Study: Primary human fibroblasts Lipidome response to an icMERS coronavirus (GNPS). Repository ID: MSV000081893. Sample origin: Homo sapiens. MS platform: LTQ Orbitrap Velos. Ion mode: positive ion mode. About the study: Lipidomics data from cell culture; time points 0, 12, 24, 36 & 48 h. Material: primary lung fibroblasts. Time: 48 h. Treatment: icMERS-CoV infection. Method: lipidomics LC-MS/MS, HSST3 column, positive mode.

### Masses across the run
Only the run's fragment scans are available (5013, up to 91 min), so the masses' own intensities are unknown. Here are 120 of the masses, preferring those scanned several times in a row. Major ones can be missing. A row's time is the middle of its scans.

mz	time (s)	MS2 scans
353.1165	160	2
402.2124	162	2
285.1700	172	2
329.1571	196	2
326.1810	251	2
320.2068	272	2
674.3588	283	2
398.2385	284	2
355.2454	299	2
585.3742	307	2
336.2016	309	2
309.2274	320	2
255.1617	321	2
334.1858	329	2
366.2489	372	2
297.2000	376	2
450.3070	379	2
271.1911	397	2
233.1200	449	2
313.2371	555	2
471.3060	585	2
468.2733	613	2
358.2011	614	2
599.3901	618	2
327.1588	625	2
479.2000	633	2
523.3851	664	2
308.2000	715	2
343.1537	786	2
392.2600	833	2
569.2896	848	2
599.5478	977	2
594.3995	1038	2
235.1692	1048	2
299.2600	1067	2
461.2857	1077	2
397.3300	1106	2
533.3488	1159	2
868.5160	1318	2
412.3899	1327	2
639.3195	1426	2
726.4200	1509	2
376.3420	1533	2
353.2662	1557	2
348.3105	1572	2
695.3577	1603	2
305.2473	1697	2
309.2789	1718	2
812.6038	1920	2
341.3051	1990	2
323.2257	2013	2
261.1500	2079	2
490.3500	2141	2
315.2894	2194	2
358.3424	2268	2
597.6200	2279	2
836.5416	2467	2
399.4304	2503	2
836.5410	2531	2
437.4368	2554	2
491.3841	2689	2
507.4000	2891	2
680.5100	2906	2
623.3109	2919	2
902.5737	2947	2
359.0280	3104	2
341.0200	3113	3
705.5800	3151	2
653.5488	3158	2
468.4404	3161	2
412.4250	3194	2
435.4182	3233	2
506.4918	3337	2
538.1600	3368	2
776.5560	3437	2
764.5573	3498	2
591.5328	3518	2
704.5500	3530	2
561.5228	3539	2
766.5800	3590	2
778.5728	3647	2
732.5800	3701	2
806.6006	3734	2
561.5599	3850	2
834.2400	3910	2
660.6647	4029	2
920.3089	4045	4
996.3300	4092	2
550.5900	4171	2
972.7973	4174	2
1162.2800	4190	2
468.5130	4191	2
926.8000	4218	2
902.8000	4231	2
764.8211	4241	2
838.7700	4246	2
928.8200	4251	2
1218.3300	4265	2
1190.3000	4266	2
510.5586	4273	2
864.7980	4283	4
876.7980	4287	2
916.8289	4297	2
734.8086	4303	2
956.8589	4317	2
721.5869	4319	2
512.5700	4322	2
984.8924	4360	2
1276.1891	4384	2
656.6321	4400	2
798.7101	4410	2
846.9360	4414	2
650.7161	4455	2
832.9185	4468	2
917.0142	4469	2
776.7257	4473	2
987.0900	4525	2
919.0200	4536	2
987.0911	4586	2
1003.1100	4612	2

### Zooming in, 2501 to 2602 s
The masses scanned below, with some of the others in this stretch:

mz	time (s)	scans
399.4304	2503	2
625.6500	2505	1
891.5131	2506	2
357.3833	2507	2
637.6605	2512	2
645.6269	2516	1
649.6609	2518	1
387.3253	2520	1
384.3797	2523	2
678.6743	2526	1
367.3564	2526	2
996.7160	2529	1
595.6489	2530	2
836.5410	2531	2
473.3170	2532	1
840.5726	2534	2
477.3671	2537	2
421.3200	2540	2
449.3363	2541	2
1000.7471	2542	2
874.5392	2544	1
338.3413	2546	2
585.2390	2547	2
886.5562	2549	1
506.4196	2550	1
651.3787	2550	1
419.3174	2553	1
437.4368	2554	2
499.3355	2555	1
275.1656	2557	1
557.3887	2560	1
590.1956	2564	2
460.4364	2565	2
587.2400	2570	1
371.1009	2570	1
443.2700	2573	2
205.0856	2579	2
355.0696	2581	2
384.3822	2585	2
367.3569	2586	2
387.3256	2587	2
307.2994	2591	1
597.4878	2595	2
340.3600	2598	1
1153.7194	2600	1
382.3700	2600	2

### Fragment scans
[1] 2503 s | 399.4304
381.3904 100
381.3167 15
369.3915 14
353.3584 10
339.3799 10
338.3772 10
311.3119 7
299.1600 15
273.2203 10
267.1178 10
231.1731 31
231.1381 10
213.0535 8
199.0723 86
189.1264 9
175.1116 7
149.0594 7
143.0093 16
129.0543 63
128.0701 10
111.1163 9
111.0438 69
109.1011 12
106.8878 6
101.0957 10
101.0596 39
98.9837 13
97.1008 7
Fragments with one fitting formula: 111.1163 C8H15+, 109.1011 C8H13+, 97.1008 C7H13+.

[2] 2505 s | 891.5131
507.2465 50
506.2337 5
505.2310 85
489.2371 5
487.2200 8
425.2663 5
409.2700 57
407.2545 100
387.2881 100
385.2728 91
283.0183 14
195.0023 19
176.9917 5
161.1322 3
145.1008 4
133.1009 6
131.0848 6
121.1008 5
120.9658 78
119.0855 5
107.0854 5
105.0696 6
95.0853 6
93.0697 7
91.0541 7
Ion C50H77NaO10P+, likely [M+Na]+ of C50H77O10P; structure open. Estimated probability 0.80.
Fragment ions:
195.0023: C3H9NaO6P+
176.9917: C3H7NaO5P+
133.1009: C10H13+
131.0848: C10H11+
121.1008: C9H13+
119.0855: C9H11+
107.0854: C8H11+
105.0696: C8H9+
95.0853: C7H11+
93.0697: C7H9+
91.0541: C7H7+

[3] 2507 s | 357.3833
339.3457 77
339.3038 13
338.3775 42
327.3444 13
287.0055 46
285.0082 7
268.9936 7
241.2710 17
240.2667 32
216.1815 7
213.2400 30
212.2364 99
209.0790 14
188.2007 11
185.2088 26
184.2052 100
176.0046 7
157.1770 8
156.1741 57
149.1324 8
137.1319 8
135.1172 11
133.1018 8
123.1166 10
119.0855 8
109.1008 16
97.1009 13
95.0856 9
Fragments with one fitting formula: 156.1741 C10H22N+, 149.1324 C11H17+, 137.1319 C10H17+, 135.1172 C10H15+, 133.1018 C10H13+, 123.1166 C9H15+, 119.0855 C9H11+, 109.1008 C8H13+, 97.1009 C7H13+, 95.0856 C7H11+.

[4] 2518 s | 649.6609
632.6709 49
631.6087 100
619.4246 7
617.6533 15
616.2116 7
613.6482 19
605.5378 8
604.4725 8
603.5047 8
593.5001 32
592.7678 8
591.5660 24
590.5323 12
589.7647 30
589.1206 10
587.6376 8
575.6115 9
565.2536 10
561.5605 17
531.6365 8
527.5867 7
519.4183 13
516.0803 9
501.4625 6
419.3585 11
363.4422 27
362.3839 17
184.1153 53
Best ion formula, uncertain: C42H85N2O2+. This scan alone may not settle the call. Some main peaks are unassigned, so the spectrum may be mixed.

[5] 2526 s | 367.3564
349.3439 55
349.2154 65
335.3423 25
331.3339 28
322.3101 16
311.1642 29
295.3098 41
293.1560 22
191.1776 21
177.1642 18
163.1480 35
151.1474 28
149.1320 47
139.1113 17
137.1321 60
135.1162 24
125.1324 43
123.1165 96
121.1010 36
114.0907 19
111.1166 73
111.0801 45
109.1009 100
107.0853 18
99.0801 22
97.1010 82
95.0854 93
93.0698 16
Mass differences fit H2O to 349.3439, 2 H2O to 331.3339. Fragments with one fitting formula: 163.1480 C12H19+, 149.1320 C11H17+, 137.1321 C10H17+, 125.1324 C9H17+, 123.1165 C9H15+, 121.1010 C9H13+, 111.1166 C8H15+, 109.1009 C8H13+, 107.0853 C8H11+, 97.1010 C7H13+, 95.0854 C7H11+, 93.0698 C7H9+.

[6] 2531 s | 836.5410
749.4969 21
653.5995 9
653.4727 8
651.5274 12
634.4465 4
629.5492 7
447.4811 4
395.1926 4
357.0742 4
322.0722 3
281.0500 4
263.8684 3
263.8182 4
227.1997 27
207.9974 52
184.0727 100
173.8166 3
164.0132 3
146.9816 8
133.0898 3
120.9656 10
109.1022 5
Tentatively the lipid PS 40:6 (C46H78NO10P, [M+H]+). Estimated probability 0.67.
Fragment ions:
629.5492: C41H73O4+
227.1997: C14H27O2+
184.0727: C5H15NO4P+
109.1022: C8H13+

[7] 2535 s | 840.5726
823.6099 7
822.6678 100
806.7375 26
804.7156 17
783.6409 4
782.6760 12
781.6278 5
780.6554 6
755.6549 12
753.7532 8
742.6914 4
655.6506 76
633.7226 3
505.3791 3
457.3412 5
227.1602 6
Best ion formula, uncertain: C46H83NO10P+. Some main peaks are unassigned, so the spectrum may be mixed.

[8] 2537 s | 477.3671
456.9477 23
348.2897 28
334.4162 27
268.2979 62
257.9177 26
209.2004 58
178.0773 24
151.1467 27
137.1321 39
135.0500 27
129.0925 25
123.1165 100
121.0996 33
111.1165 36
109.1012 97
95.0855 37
Formula candidates: C28H49N2O4+ 0.65. Top candidate: [M+H]+ of C28H48N2O4. Assuming C28H49N2O4+: fragments: 348.2897 C22H38NO2+, 268.2979 C18H38N+, 209.2004 C13H25N2+, 151.1467 C11H19+, 137.1321 C10H17+, 123.1165 C9H15+, 121.0996 C9H13+, 111.1165 C8H15+, 109.1012 C8H13+, 95.0855 C7H11+.

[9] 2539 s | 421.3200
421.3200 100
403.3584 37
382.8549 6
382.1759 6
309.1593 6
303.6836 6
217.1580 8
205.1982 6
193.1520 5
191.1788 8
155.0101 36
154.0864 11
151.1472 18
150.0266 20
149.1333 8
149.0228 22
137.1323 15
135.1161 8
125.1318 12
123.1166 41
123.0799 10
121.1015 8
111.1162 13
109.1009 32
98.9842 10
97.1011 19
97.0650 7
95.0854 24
Fragments with one fitting formula: 149.1333 C11H17+, 137.1323 C10H17+, 125.1318 C9H17+, 123.1166 C9H15+, 121.1015 C9H13+, 111.1162 C8H15+, 109.1009 C8H13+, 97.1011 C7H13+, 95.0854 C7H11+.

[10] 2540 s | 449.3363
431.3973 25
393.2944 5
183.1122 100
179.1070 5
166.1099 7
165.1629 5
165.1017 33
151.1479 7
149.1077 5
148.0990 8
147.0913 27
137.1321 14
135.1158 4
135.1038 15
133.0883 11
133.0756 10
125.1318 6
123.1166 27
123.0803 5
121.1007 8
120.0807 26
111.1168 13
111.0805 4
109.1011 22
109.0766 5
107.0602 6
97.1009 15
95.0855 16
Fragments with one fitting formula: 151.1479 C11H19+, 137.1321 C10H17+, 125.1318 C9H17+, 123.1166 C9H15+, 121.1007 C9H13+, 120.0807 C8H10N+, 111.1168 C8H15+, 109.1011 C8H13+, 109.0766 C6H9N2+, 97.1009 C7H13+, 95.0855 C7H11+. Often a marker: 120.0807 (phenylalanine immonium); isomers are possible. Formula candidates: C26H45N2O4+ 0.28.

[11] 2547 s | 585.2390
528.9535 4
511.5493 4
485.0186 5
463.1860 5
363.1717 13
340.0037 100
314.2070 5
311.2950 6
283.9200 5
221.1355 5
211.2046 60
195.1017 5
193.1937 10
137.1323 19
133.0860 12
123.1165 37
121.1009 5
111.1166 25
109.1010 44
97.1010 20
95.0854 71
Fragments with one fitting formula: 137.1323 C10H17+, 123.1165 C9H15+, 111.1166 C8H15+, 109.1010 C8H13+, 97.1010 C7H13+, 95.0854 C7H11+.

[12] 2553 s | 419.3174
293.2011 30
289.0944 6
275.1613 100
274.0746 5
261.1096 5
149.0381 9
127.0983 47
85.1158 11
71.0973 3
Best ion formula, uncertain: C26H43O4+. This scan alone may not settle the call. Estimated probability 0.75.
Fragment ions:
275.1613: C17H23O3+

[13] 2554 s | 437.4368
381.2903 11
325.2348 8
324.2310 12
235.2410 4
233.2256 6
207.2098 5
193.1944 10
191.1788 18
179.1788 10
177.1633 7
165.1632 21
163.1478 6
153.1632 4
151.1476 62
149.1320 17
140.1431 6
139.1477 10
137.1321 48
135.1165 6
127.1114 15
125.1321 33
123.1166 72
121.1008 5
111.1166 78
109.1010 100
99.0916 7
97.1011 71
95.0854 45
Ion C29H57O2+, likely [M+H]+ of C29H56O2; structure open. Estimated probability 0.86.
Fragment ions:
233.2256: C17H29+
207.2098: C15H27+
193.1944: C14H25+
191.1788: C14H23+
179.1788: C13H23+
177.1633: C13H21+
165.1632: C12H21+
163.1478: C12H19+
153.1632: C11H21+
151.1476: C11H19+
149.1320: C11H17+
139.1477: C10H19+
137.1321: C10H17+
135.1165: C10H15+
127.1114: C8H15O+
125.1321: C9H17+
123.1166: C9H15+
121.1008: C9H13+
111.1166: C8H15+
109.1010: C8H13+
97.1011: C7H13+
95.0854: C7H11+

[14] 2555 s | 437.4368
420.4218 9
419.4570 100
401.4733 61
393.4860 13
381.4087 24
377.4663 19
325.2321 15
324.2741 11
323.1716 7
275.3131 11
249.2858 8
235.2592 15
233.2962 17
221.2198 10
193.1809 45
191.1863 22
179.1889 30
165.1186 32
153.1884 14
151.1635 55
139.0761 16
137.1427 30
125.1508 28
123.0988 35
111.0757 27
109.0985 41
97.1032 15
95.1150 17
Ion formula C29H57O2+; adduct and structure open. This scan alone may not settle the call. Some main peaks are unassigned, so the spectrum may be mixed.

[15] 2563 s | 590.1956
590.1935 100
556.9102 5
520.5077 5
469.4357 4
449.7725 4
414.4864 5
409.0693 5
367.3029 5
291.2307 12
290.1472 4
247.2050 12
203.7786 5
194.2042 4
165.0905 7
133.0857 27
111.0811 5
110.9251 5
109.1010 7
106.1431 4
Fragments with one fitting formula: 111.0811 C7H11O+, 109.1010 C8H13+.

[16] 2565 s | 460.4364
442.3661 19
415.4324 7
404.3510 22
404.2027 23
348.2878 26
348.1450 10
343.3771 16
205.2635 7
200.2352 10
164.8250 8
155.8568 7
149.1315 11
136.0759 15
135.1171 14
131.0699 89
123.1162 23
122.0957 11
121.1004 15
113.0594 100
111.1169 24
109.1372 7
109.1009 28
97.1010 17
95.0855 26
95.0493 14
Fragments with one fitting formula: 135.1171 C10H15+, 111.1169 C8H15+, 109.1009 C8H13+, 97.1010 C7H13+, 95.0855 C7H11+. Formula candidates: C27H58NO4+ 0.42.

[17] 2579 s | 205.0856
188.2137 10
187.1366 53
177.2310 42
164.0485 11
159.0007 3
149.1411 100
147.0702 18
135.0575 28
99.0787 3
Ion formula C12H13O3+; adduct and structure open. This scan alone may not settle the call. Some main peaks are unassigned, so the spectrum may be mixed.

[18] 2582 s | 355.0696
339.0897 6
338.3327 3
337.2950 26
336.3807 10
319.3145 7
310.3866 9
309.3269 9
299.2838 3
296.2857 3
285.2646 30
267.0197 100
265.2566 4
Likely siloxane background ion. This scan alone may not settle the call. Estimated probability 0.93.

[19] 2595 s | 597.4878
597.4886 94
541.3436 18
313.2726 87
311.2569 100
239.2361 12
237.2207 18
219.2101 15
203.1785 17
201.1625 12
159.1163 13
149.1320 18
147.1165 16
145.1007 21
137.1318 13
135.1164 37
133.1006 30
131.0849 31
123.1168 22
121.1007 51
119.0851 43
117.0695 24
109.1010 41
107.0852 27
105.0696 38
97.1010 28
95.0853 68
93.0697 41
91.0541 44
Fragments with one fitting formula: 159.1163 C12H15+, 149.1320 C11H17+, 147.1165 C11H15+, 145.1007 C11H13+, 135.1164 C10H15+, 123.1168 C9H15+, 121.1007 C9H13+, 119.0851 C9H11+, 117.0695 C9H9+, 109.1010 C8H13+, 107.0852 C8H11+, 105.0696 C8H9+, 97.1010 C7H13+, 95.0853 C7H11+, 93.0697 C7H9+, 91.0541 C7H7+. Often a marker: 91.0541 (benzyl or tropylium); isomers are possible. Formula candidates: C39H65O4+ 0.31.

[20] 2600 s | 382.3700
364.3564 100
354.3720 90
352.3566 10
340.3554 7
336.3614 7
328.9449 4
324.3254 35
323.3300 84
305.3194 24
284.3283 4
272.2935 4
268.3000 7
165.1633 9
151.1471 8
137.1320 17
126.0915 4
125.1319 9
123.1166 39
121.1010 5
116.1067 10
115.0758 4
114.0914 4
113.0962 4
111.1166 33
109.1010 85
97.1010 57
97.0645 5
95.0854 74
Formula candidates: C24H48NO2+ 0.79. Top candidate: [M+H]+ of C24H47NO2. Assuming C24H48NO2+: fragment formulas: 364.3564 C24H46NO+, 354.3720 C23H48NO+, 352.3566 C23H46NO+, 340.3554 C22H46NO+, 336.3614 C23H46N+, 324.3254 C21H42NO+, 323.3300 C22H43O+, 305.3194 C22H41+, 272.2935 C17H38NO+, 268.3000 C18H38N+, 165.1633 C12H21+, 151.1471 C11H19+, 137.1320 C10H17+, 126.0915 C7H12NO+, 125.1319 C9H17+, 123.1166 C9H15+, 121.1010 C9H13+, 116.1067 C6H14NO+, 115.0758 C6H11O2+, 111.1166 C8H15+, 109.1010 C8H13+, 97.1010 C7H13+, 97.0645 C6H9O+, 95.0854 C7H11+.

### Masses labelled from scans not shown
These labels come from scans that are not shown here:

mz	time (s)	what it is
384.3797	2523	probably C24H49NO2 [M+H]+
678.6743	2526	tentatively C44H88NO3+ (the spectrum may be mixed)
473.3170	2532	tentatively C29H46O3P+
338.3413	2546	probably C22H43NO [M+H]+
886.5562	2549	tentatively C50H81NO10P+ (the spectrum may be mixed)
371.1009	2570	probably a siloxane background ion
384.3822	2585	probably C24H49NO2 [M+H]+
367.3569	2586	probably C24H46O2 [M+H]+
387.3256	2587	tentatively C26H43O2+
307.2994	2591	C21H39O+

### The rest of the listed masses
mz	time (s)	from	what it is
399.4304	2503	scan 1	unlabelled
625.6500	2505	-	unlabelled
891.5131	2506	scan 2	probably C50H77O10P [M+Na]+
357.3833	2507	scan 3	unlabelled
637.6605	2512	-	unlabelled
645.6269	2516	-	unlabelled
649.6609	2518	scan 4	tentatively C42H85N2O2+ (the spectrum may be mixed)
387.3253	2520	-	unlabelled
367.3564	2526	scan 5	unlabelled
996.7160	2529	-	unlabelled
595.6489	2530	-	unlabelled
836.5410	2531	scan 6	tentatively PS 40:6, C46H78NO10P [M+H]+
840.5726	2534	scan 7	tentatively C46H83NO10P+ (the spectrum may be mixed)
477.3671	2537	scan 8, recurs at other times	unlabelled (perhaps background, or a peak's tail)
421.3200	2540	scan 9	unlabelled
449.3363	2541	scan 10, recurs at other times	unlabelled (perhaps background, or a peak's tail)
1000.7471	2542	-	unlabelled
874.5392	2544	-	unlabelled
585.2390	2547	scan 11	unlabelled
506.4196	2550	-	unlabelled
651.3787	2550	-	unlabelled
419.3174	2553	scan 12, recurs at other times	tentatively C26H43O4+ (perhaps background, or a peak's tail)
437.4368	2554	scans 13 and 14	probably C29H56O2 [M+H]+
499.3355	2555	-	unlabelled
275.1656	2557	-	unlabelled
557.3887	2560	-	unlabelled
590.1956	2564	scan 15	unlabelled
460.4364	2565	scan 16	unlabelled
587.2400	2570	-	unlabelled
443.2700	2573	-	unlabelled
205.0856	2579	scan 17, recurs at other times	probably C12H13O3+ (the spectrum may be mixed) (perhaps background, or a peak's tail)
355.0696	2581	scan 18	probably a siloxane background ion
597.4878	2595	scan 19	unlabelled
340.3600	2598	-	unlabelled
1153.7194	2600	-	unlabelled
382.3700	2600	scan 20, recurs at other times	unlabelled (perhaps background, or a peak's tail)